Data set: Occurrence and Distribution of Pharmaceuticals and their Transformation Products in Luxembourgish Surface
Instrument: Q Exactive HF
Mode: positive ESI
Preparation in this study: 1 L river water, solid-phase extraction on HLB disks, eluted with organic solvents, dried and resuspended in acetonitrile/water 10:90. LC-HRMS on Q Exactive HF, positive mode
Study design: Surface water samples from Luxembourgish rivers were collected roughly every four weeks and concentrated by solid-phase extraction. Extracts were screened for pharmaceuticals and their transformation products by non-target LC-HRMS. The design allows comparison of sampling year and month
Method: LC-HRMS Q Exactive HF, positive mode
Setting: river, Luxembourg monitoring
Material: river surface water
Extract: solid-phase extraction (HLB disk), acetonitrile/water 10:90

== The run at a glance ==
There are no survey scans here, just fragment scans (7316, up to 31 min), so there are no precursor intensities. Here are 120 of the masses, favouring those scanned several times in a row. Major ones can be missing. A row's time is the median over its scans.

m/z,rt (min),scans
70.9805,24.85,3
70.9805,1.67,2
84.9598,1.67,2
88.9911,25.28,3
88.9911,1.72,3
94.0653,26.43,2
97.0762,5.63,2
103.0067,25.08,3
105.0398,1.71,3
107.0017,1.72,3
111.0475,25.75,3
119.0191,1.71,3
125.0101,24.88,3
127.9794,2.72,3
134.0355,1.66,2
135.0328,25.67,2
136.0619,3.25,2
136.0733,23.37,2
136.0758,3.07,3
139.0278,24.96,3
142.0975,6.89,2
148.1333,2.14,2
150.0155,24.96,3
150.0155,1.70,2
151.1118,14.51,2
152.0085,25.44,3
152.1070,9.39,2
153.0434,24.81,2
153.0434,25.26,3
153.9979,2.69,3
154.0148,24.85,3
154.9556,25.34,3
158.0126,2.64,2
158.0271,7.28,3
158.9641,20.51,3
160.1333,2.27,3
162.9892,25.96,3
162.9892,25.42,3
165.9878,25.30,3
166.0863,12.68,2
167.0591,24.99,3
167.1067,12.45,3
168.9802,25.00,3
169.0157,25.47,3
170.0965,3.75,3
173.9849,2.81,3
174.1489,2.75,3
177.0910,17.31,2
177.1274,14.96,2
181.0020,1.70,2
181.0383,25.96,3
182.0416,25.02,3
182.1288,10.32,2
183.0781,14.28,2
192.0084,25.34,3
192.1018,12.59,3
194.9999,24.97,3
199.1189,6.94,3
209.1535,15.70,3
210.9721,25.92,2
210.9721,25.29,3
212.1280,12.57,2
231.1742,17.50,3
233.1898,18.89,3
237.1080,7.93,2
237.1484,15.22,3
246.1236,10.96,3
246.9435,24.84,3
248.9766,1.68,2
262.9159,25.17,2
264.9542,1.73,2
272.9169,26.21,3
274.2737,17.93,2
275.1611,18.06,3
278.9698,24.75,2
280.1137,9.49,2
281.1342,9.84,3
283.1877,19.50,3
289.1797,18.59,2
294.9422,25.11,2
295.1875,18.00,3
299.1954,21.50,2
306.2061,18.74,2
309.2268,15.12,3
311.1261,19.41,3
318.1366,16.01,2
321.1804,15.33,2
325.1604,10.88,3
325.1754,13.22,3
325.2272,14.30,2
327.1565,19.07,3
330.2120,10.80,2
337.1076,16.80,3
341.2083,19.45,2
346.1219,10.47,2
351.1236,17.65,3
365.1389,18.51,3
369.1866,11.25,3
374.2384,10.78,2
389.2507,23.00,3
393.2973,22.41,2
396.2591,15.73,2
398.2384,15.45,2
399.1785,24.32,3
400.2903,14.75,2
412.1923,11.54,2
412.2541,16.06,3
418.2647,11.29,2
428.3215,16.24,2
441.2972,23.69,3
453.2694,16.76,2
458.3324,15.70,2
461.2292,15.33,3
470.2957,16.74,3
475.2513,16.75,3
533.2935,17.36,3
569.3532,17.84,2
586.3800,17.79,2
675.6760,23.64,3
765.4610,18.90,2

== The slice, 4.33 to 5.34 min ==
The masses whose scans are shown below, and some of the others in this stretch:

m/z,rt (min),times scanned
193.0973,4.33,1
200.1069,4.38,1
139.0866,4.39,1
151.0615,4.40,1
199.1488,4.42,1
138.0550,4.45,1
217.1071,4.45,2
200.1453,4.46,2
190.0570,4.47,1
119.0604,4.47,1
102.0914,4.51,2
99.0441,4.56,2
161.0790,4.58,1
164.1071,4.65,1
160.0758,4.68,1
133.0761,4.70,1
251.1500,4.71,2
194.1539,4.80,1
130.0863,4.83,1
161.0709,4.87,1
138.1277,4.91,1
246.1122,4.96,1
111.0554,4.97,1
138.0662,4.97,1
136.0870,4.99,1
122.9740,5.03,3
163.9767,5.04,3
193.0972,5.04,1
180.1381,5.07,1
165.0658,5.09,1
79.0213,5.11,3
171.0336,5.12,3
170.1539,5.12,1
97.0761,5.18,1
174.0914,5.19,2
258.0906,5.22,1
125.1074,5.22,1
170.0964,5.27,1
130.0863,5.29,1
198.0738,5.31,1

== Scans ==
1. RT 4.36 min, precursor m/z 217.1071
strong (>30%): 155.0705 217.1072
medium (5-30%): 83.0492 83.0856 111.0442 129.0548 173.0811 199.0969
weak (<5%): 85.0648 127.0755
The ion is C10H17O5+.
Assigned peaks:
  217.1072 precursor
  199.0969 C10H15O4+ (loss of H2O)
  173.0811 C8H13O4+ (loss of C2H4O)
  155.0705 C8H11O3+ (loss of C2H6O2)
  129.0548 C6H9O3+ (loss of C4H8O2)
  127.0755 C7H11O2+ (loss of C3H6O3)
  111.0442 C6H7O2+ (loss of C4H10O3)
  85.0648 C5H9O+ (loss of C5H8O4)
  83.0856 C6H11+ (loss of C4H6O5)
  83.0492 C5H7O+ (loss of C5H10O4)

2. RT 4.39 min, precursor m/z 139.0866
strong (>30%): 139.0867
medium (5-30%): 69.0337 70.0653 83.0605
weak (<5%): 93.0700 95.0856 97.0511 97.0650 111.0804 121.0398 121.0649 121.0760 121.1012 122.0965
The ion is C7H11N2O+.
Assigned peaks:
  139.0867 precursor
  121.0760 C7H9N2+ (loss of H2O)
  97.0650 C6H9O+ (loss of CH2N2)
  83.0605 C4H7N2+ (loss of C3H4O)
  70.0653 C4H8N+ (loss of C3H3NO)
  69.0337 C4H5O+ (loss of C3H6N2)

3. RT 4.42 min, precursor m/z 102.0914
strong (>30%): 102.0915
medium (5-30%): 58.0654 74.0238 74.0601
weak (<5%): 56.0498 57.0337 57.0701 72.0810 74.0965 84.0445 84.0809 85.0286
The ion is C5H12NO+.
Assigned peaks:
  102.0915 precursor
  84.0809 C5H10N+ (loss of H2O)
  74.0965 C4H12N+ (loss of CO)
  74.0601 C3H8NO+ (loss of C2H4)
  72.0810 C4H10N+ (loss of CH2O)
  58.0654 C3H8N+ (loss of C2H4O)
  57.0701 C4H9+ (loss of CH3NO)
  57.0337 C3H5O+ (loss of C2H7N)
  56.0498 C3H6N+ (loss of C2H6O)

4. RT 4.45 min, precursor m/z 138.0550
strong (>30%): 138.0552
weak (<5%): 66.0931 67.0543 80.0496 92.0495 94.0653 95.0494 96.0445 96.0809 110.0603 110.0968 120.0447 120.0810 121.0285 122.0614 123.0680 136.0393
The ion is C7H8NO2+.
Assigned peaks:
  138.0552 precursor
  121.0285 C7H5O2+ (loss of NH3)
  120.0447 C7H6NO+ (loss of H2O)
  110.0603 C6H8NO+ (loss of CO)
  96.0445 C5H6NO+ (loss of C2H2O)
  95.0494 C6H7O+ (loss of HNCO)
  94.0653 C6H8N+ (loss of CO2)
  92.0495 C6H6N+ (loss of CH2O2)
  80.0496 C5H6N+ (loss of C2H2O2)
  67.0543 C5H7+ (loss of C2HNO2)

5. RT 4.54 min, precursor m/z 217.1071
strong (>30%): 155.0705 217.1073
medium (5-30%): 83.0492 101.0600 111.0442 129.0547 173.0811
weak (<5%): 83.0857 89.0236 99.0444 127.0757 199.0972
The ion is C10H17O5+.
Assigned peaks:
  217.1073 precursor
  199.0972 C10H15O4+ (loss of H2O)
  173.0811 C8H13O4+ (loss of C2H4O)
  155.0705 C8H11O3+ (loss of C2H6O2)
  129.0547 C6H9O3+ (loss of C4H8O2)
  127.0757 C7H11O2+ (loss of C3H6O3)
  111.0442 C6H7O2+ (loss of C4H10O3)
  101.0600 C5H9O2+ (loss of C5H8O3)
  99.0444 C5H7O2+ (loss of C5H10O3)
  89.0236 C3H5O3+ (loss of C7H12O2)
  83.0857 C6H11+ (loss of C4H6O5)
  83.0492 C5H7O+ (loss of C5H10O4)

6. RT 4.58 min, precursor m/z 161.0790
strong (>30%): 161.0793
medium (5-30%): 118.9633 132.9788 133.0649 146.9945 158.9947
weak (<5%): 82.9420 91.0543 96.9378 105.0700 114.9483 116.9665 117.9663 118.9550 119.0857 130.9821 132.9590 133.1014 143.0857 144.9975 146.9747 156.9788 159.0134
No confident match or formula.

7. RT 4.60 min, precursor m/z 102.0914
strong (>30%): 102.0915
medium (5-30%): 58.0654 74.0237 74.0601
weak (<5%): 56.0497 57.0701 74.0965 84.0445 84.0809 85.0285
The ion is C5H12NO+.
Assigned peaks:
  102.0915 precursor
  84.0809 C5H10N+ (loss of H2O)
  74.0965 C4H12N+ (loss of CO)
  74.0601 C3H8NO+ (loss of C2H4)
  58.0654 C3H8N+ (loss of C2H4O)
  57.0701 C4H9+ (loss of CH3NO)
  56.0497 C3H6N+ (loss of C2H6O)

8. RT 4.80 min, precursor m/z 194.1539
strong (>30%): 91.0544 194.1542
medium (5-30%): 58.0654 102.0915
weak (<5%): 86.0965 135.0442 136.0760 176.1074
The ion is C12H20NO+. Likely class: Benzene and substituted derivatives.
Candidates for C12H20NO [M]+, with the chance of each:
  43% benzyl-(2-hydroxypropyl)-dimethylazanium, CC(O)C[N+](C)(C)Cc1ccccc1
  5% benzyl-(3-hydroxypropyl)-dimethylazanium, C[N+](C)(CCCO)Cc1ccccc1
  52% not listed
Assigned peaks:
  194.1542 precursor
  136.0760 C8H10NO+ (loss of C4H10)
  102.0915 C5H12NO+ (loss of C7H8)
  91.0544 C7H7+ (loss of C5H13NO)
  86.0965 C5H12N+ (loss of C7H8O)
  58.0654 C3H8N+ (loss of C9H12O)

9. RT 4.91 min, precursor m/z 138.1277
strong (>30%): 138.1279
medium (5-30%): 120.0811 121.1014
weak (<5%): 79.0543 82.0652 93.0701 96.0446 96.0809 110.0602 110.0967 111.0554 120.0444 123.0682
The ion is C9H16N+.
Assigned peaks:
  138.1279 precursor
  121.1014 C9H13+ (loss of NH3)
  110.0967 C7H12N+ (loss of C2H4)
  96.0809 C6H10N+ (loss of C3H6)
  93.0701 C7H9+ (loss of C2H7N)
  82.0652 C5H8N+ (loss of C4H8)
  79.0543 C6H7+ (loss of C3H9N)

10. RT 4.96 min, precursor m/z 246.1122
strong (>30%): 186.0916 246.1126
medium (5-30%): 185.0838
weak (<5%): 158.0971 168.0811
The ion is C14H16NO3+.
Assigned peaks:
  246.1126 precursor
  186.0916 C12H12NO+ (loss of C2H4O2)
  185.0838 C12H11NO+•
  168.0811 C12H10N+ (loss of C2H6O3)
  158.0971 C11H12N+ (loss of C3H4O3)

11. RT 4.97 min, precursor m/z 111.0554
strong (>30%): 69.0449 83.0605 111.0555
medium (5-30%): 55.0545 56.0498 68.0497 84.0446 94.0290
The ion is C5H7N2O+.
Assigned peaks:
  111.0555 precursor
  94.0290 C5H4NO+ (loss of NH3)
  84.0446 C4H6NO+ (loss of HCN)
  83.0605 C4H7N2+ (loss of CO)
  69.0449 C3H5N2+ (loss of C2H2O)
  68.0497 C4H6N+ (loss of HNCO)
  56.0498 C3H6N+ (loss of C2HNO)
  55.0545 C4H7+ (loss of CN2O)

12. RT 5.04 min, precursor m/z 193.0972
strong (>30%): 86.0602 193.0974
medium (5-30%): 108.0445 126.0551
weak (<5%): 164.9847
The ion is C10H13N2O2+.
Assigned peaks:
  193.0974 precursor
  126.0551 C6H8NO2+ (loss of C4H5N)
  108.0445 C6H6NO+ (loss of C4H7NO)
  86.0602 C4H8NO+ (loss of C6H5NO)

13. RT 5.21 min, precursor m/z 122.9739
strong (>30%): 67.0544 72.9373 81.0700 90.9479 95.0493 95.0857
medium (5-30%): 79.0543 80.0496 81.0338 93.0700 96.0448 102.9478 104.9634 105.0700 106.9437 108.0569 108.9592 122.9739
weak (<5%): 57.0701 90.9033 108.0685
Neutral losses: H2O to 104.9634, CH4O to 90.9479.

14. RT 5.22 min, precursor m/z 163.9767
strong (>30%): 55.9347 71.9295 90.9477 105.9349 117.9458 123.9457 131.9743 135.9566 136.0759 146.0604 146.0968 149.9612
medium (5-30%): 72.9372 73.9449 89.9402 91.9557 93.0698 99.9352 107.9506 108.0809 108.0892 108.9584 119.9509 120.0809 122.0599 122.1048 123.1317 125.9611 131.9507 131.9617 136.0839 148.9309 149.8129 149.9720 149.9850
Likely inorganic or metal-containing ion.

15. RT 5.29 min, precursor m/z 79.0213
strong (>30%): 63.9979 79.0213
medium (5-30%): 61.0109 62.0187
[M+H]+ of C2H6OS: Dimethyl sulfoxide, C[S+](C)[O-].
Candidates for C2H6OS [M+H]+, with the chance of each:
  90% Dimethyl sulfoxide, C[S+](C)[O-]
  10% not listed
Assigned peaks:
  79.0213 precursor
  61.0109 C2H5S+ (loss of H2O)

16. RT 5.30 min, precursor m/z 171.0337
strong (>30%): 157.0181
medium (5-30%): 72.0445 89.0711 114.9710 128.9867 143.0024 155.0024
Likely calcium adduct ion: CaC7H10NNa+.

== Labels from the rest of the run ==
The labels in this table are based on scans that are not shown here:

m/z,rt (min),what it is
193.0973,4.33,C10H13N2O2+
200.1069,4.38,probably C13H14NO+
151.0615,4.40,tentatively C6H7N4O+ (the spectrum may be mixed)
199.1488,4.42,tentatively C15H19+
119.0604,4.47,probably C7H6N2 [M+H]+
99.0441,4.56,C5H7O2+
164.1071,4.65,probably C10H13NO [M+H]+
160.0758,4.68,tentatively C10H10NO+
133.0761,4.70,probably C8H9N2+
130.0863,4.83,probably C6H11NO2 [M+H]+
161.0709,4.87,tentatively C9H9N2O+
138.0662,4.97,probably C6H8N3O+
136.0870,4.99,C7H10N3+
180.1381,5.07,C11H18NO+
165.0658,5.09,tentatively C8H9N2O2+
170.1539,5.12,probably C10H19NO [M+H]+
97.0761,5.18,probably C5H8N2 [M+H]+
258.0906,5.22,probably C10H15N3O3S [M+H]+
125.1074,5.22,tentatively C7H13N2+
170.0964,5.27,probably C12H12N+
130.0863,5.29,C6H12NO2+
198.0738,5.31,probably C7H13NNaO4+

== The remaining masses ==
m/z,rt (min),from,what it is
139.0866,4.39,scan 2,C7H11N2O+
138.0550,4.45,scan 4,C7H8NO2+
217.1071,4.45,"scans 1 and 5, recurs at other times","C10H17O5+ (perhaps background, or a peak's tail)"
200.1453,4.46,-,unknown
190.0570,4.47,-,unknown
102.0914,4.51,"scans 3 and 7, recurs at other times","C5H12NO+ (perhaps background, or a peak's tail)"
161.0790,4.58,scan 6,unknown
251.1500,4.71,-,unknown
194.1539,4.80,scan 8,C12H20NO+
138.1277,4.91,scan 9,C9H16N+
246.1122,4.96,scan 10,C14H16NO3+
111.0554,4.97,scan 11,C5H7N2O+
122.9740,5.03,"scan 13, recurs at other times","unknown (perhaps background, or a peak's tail)"
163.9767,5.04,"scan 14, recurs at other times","probably an inorganic or metal-containing ion (perhaps background, or a peak's tail)"
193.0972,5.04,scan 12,C10H13N2O2+
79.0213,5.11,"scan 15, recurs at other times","Dimethyl sulfoxide, C2H6OS [M+H]+, usually a lab contaminant (perhaps background, or a peak's tail)"
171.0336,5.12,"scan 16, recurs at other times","probably a calcium adduct ion (perhaps background, or a peak's tail)"
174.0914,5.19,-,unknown